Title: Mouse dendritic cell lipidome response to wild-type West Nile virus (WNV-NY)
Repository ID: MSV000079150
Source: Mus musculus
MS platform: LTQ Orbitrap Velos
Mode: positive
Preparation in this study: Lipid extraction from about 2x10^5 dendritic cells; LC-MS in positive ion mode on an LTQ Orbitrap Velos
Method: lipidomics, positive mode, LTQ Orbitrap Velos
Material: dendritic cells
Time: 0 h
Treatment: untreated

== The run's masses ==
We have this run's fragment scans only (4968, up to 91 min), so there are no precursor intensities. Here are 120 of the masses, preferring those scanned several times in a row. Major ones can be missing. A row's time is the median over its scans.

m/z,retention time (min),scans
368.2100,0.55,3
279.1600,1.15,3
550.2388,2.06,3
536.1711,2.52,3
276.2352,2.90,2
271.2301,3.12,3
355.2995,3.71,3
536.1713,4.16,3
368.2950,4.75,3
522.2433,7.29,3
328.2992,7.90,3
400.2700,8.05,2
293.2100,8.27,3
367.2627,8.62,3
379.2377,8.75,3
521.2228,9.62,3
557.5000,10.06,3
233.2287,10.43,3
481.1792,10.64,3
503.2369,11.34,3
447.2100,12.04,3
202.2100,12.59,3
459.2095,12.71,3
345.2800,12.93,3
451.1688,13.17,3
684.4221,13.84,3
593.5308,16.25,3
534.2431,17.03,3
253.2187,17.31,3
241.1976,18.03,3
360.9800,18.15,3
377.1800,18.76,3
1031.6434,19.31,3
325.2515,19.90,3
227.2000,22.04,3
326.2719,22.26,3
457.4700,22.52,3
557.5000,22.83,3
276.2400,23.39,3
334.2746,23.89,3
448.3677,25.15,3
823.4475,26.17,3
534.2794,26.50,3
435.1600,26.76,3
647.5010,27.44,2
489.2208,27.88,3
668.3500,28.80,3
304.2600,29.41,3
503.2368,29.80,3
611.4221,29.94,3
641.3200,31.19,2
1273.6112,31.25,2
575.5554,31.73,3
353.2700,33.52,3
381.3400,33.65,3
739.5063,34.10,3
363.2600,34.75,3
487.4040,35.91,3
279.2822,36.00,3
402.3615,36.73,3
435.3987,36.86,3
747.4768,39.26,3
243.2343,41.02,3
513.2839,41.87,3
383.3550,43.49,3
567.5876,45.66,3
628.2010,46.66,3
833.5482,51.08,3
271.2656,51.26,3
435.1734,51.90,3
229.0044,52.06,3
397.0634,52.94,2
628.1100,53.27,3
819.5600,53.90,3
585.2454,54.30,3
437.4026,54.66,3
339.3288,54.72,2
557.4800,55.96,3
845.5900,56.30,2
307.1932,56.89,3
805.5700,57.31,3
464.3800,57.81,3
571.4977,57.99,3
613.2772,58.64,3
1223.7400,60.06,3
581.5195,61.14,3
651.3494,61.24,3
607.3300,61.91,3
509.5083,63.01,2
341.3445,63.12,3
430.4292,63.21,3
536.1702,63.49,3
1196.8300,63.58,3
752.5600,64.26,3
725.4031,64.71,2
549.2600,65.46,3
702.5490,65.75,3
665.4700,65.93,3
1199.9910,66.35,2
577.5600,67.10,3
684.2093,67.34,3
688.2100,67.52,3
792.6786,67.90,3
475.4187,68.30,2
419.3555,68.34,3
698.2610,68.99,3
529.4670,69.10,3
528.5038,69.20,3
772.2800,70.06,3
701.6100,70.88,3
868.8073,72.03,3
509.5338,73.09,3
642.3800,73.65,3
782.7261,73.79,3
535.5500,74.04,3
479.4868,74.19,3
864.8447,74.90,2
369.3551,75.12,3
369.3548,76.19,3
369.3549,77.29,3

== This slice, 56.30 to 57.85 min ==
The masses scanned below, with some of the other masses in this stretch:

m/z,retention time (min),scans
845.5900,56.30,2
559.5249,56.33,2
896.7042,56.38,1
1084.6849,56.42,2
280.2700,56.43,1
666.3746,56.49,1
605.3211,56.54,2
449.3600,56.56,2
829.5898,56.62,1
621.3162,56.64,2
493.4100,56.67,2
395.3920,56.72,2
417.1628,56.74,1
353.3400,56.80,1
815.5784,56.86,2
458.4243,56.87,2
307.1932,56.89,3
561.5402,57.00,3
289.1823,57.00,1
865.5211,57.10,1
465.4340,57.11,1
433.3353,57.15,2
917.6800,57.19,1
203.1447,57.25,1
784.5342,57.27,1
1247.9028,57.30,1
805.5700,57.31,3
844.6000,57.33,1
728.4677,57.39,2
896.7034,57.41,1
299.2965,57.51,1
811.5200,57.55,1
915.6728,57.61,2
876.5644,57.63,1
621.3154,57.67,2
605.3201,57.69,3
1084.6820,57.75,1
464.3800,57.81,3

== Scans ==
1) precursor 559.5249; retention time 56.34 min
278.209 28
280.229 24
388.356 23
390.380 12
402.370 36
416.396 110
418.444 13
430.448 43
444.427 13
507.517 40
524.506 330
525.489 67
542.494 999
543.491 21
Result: Ion formula probably C36H67N2O2+. A better scan would help confirm this.

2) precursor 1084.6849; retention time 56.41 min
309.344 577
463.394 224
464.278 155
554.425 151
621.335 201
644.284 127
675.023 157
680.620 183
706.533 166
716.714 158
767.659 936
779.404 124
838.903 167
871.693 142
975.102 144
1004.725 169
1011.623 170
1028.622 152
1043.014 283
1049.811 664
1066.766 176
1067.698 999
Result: Neutral losses: C4H8 to 1028.622, SO3 to 1004.725.

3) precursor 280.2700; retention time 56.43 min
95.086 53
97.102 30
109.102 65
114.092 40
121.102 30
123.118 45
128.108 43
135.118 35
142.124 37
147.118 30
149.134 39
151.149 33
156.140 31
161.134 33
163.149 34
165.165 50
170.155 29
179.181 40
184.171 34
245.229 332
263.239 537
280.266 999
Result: No annotation.

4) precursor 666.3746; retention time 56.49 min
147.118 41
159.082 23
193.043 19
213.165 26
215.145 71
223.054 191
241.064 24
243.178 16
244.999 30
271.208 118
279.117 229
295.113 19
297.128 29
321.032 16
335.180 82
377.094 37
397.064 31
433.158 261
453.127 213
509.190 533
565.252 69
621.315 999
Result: Tentative formulas, best first: C35H58NO7P2+, score 0.34. Neutral losses: C2H7N to 621.315.

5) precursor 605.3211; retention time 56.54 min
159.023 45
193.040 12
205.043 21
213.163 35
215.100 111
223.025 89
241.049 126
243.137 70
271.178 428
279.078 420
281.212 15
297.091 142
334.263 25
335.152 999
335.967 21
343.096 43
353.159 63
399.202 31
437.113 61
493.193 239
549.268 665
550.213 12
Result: The ion is C33H51O6P2+. A better scan would help confirm this.

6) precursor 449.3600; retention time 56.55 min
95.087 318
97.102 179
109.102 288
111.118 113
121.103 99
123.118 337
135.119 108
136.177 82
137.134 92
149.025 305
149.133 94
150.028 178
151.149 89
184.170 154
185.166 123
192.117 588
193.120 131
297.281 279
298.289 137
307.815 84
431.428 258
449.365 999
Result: Fragments with one fitting formula: 151.149 C11H19+, 137.134 C10H17+, 123.118 C9H15+, 121.103 C9H13+, 111.118 C8H15+, 109.102 C8H13+, 97.102 C7H13+, 95.087 C7H11+.

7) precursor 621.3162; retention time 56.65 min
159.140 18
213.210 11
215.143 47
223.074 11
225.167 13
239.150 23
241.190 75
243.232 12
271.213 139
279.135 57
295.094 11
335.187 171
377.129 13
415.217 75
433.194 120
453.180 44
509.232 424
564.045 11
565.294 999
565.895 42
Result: The ion is C33H51O7P2+. A better scan would help confirm this. Some main peaks are unassigned, so the spectrum may be mixed.

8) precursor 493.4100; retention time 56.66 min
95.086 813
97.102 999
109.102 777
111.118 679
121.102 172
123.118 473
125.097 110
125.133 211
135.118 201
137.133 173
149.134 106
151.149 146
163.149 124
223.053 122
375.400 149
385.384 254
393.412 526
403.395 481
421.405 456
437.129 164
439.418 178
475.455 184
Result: Tentative formulas, best first: C34H53O2+, score 0.22. Fragments with one fitting formula: 163.149 C12H19+, 151.149 C11H19+, 149.134 C11H17+, 137.133 C10H17+, 135.118 C10H15+, 125.133 C9H17+, 123.118 C9H15+, 121.102 C9H13+, 111.118 C8H15+, 109.102 C8H13+, 97.102 C7H13+, 95.086 C7H11+.

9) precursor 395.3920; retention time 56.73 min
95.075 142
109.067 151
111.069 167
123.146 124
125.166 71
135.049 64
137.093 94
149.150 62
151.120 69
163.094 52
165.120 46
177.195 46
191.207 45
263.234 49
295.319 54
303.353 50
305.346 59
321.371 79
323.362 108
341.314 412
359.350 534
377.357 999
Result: The ion is C26H51O2+. A better scan would help confirm this.

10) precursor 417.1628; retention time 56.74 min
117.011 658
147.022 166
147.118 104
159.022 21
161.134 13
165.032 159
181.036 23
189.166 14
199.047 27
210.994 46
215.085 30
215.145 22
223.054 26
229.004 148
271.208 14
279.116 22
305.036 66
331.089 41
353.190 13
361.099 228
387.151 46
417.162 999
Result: [M+H]+ of C19H30O6P2; a weak lead is CC(C)(C)c1ccc(OP2OCC3(COP(O)OC3)CO2)c(C(C)(C)C)c1 or something close to it. Estimated probability 0.52.
Chance of each structure for C19H30O6P2 [M+H]+:
  CC(C)(C)c1ccc(OP2OCC3(COP(O)OC3)CO2)c(C(C)(C)C)c1 (35%)
  CC(C)(C)c1cccc(C(C)(C)C)c1OP1OCC2(COP(O)OC2)CO1 (in silico) (3%)
  not listed (62%)
Peak assignments:
  417.162 precursor
  387.151 C18H29O5P2+ (CH2O lost)
  361.099 C15H23O6P2+ (C4H8 lost)
  331.089 C14H21O5P2+ (C5H10O lost)
  305.036 C11H15O6P2+ (C8H16 lost)
  229.004 C5H11O6P2+ (C14H20 lost)
  215.085 C10H16O3P+
  210.994 C5H9O5P2+
  147.118 C11H15+
  147.022 C5H8O3P+

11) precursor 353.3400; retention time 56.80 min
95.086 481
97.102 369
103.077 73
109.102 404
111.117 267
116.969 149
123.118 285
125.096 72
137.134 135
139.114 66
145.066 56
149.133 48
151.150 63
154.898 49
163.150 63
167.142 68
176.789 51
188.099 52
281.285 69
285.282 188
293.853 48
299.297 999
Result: Fragments with one fitting formula: 137.134 C10H17+, 123.118 C9H15+, 111.117 C8H15+, 109.102 C8H13+, 103.077 C5H11O2+, 97.102 C7H13+, 95.086 C7H11+.

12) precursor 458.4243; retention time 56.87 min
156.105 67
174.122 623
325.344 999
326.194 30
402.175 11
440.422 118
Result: The ion is C27H56NO4+. A better scan would help confirm this.

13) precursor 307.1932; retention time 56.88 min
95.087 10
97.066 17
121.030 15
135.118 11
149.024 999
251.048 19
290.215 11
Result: C18H27O4+; most likely C18H26O4 as [M+H]+. No structure assigned. Estimated probability 0.99. Likely class: Benzene and substituted derivatives.
Peak assignments:
  149.024 C8H5O3+ (C10H22O lost)

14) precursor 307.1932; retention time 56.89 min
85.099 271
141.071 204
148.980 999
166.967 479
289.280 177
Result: The ion is C18H27O4+. A better scan would help confirm this. Some main peaks are unassigned, so the spectrum may be mixed.

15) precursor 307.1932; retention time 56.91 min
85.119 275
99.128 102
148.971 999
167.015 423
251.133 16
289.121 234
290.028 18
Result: The ion is C18H27O4+. A better scan would help confirm this. Some main peaks are unassigned, so the spectrum may be mixed.

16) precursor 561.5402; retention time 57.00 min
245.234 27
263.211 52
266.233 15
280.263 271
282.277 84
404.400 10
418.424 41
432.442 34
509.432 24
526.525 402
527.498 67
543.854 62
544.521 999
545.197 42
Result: Ion formula probably C36H69N2O2+. A better scan would help confirm this.

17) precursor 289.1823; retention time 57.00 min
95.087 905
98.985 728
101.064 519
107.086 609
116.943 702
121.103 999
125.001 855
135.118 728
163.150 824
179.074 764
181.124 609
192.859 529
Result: Ion formula probably C18H25O3+. Estimated probability 0.87.
Chance of each structure for C18H24O3 [M+H]+:
  COC(=O)C1(C)CCC2C(CCC3=CC(=O)C=CC32C)C1 (17%)
  CC1C2CCC3=CC(=O)C=CC3(C)C2CCC1(C)C(=O)O (14%)
  CC1(C)CCC2C(CCC3=CC(=O)C=CC32C)C1C(=O)O (12%)
  5-[(3,5-dimethyl-1-adamantyl)oxy]benzene-1,3-diol, CC12CC3CC(C)(C1)CC(Oc1cc(O)cc(O)c1)(C3)C2 (6%)
  4-[(3,5-dimethyl-1-adamantyl)oxy]benzene-1,2-diol, CC12CC3CC(C)(C1)CC(Oc1ccc(O)c(O)c1)(C3)C2 (5%)
  not listed (46%)
Peak assignments:
  181.124 C11H17O2+ (C7H8O lost)
  163.150 C12H19+ (C6H6O3 lost)
  135.118 C10H15+ (C8H10O3 lost)
  121.103 C9H13+ (C9H12O3 lost)
  107.086 C8H11+ (C10H14O3 lost)
  95.087 C7H11+ (C11H14O3 lost)

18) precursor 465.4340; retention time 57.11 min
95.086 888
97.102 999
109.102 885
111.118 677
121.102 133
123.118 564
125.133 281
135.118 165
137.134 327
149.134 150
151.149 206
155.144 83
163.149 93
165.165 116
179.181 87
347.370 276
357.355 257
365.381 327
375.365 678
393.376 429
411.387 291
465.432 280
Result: Ion formula probably C30H57O3+. Estimated probability 0.58.
Peak assignments:
  465.432 precursor
  411.387 C26H51O3+ (C4H6 lost)
  393.376 C26H49O2+ (C4H8O lost)
  375.365 C26H47O+ (C4H10O2 lost)
  365.381 C25H49O+ (C5H8O2 lost)
  347.370 C25H47+ (C5H10O3 lost)
  179.181 C13H23+
  165.165 C12H21+
  163.149 C12H19+
  155.144 C10H19O+
  151.149 C11H19+
  149.134 C11H17+
  137.134 C10H17+
  135.118 C10H15+
  125.133 C9H17+
  123.118 C9H15+
  121.102 C9H13+
  111.118 C8H15+
  109.102 C8H13+
  97.102 C7H13+
  95.086 C7H11+

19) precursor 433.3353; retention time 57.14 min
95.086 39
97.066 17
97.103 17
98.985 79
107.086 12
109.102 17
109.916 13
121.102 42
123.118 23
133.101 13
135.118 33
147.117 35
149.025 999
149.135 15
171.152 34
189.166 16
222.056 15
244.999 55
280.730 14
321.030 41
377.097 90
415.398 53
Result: Tentative formulas, best first: C27H45O4+, score 0.57. If right, neutral C27H44O4, [M+H]+. If C27H45O4+: assigned ions: 149.025 C8H5O3+, 121.102 C9H13+.

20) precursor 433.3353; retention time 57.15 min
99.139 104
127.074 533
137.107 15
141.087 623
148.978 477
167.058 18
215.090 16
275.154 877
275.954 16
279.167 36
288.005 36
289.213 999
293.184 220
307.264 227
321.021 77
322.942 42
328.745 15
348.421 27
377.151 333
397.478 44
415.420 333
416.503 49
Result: Ion formula probably C27H45O4+. Some main peaks are unassigned, so the spectrum may be mixed.

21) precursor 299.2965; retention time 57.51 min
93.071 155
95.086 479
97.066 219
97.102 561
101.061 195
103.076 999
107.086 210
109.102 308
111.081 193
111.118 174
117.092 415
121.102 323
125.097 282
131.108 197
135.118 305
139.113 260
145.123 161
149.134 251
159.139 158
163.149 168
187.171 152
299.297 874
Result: [M+H]+ of C19H38O2; a weak lead is Methyl stearate, CCCCCCCCCCCCCCCCCC(=O)OC or something close to it. Estimated probability 0.51.
Chance of each structure for C19H38O2 [M+H]+:
  Methyl stearate, CCCCCCCCCCCCCCCCCC(=O)OC (29%)
  FA 19:0, CCCCCCCCCCCCCCCCCCC(=O)O (3%)
  not listed (68%)
Peak assignments:
  299.297 precursor
  187.171 C11H23O2+ (C8H16 lost)
  163.149 C12H19+
  159.139 C9H19O2+ (C10H20 lost)
  149.134 C11H17+
  145.123 C8H17O2+ (C11H22 lost)
  139.113 C9H15O+
  135.118 C10H15+
  131.108 C7H15O2+ (C12H24 lost)
  125.097 C8H13O+
  121.102 C9H13+
  117.092 C6H13O2+ (C13H26 lost)
  111.118 C8H15+ (C11H24O2 lost)
  111.081 C7H11O+
  109.102 C8H13+
  107.086 C8H11+
  103.076 C5H11O2+ (C14H28 lost)
  101.061 C5H9O2+ (C14H30 lost)
  97.102 C7H13+
  97.066 C6H9O+
  95.086 C7H11+
  93.071 C7H9+

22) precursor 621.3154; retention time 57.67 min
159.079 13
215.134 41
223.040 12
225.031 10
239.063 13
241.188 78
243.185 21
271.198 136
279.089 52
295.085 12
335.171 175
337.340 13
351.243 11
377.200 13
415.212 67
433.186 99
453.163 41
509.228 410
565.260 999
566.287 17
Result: The ion is C33H51O7P2+. A better scan would help confirm this.

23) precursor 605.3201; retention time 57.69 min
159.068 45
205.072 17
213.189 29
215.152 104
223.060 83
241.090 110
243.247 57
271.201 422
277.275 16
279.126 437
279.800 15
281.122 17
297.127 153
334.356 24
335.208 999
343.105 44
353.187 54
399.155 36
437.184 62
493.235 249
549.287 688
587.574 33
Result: The ion is C33H51O6P2+. A better scan would help confirm this.

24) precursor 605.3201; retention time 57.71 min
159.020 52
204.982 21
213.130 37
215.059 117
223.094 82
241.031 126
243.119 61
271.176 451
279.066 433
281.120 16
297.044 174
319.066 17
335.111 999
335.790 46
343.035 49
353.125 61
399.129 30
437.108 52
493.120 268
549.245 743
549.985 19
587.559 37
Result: The ion is C33H51O6P2+. A better scan would help confirm this. Some main peaks are unassigned, so the spectrum may be mixed.

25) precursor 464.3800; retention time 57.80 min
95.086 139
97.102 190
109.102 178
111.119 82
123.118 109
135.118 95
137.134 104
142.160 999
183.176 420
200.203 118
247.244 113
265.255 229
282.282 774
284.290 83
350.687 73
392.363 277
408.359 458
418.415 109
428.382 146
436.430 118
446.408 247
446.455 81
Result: Fragments with one fitting formula: 142.160 C9H20N+, 137.134 C10H17+, 135.118 C10H15+, 123.118 C9H15+, 109.102 C8H13+, 97.102 C7H13+, 95.086 C7H11+.

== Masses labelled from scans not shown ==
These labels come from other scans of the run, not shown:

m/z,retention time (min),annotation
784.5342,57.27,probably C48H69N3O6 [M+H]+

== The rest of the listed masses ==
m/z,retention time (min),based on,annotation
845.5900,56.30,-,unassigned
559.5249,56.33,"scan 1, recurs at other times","tentatively C36H67N2O2+ (perhaps background, or a peak's tail)"
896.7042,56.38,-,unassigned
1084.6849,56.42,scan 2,unassigned
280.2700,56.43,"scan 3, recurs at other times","unassigned (perhaps background, or a peak's tail)"
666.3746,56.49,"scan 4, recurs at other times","unassigned (perhaps background, or a peak's tail)"
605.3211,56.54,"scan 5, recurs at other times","probably C33H51O6P2+ (perhaps background, or a peak's tail)"
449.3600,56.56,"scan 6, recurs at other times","unassigned (perhaps background, or a peak's tail)"
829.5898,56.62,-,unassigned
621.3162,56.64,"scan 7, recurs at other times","probably C33H51O7P2+ (the spectrum may be mixed) (perhaps background, or a peak's tail)"
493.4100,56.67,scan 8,unassigned
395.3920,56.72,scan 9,probably C26H51O2+
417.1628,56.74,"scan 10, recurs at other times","tentatively CC(C)(C)c1ccc(OP2OCC3(COP(O)OC3)CO2)c(C(C)(C)C)c1 or an isomer, C19H30O6P2 [M+H]+, usually a lab contaminant (perhaps background, or a peak's tail)"
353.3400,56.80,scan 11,unassigned
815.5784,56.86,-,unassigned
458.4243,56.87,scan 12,probably C27H56NO4+
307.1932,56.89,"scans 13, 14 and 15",probably C18H26O4 [M+H]+
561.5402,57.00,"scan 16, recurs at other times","tentatively C36H69N2O2+ (perhaps background, or a peak's tail)"
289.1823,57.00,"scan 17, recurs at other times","tentatively C18H25O3+ (perhaps background, or a peak's tail)"
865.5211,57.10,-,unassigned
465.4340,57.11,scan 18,tentatively C30H57O3+
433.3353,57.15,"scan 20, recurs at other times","tentatively C27H45O4+ (the spectrum may be mixed) (perhaps background, or a peak's tail)"
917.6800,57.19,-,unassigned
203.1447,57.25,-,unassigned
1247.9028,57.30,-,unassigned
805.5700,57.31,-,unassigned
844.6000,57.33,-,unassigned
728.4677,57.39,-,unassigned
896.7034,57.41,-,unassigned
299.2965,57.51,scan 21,"tentatively Methyl stearate or an isomer, C19H38O2 [M+H]+"
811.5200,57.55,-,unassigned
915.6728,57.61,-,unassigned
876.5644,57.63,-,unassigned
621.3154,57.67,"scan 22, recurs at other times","probably C33H51O7P2+ (perhaps background, or a peak's tail)"
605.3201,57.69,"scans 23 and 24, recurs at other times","probably C33H51O6P2+ (perhaps background, or a peak's tail)"
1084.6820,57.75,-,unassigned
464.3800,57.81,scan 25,unassigned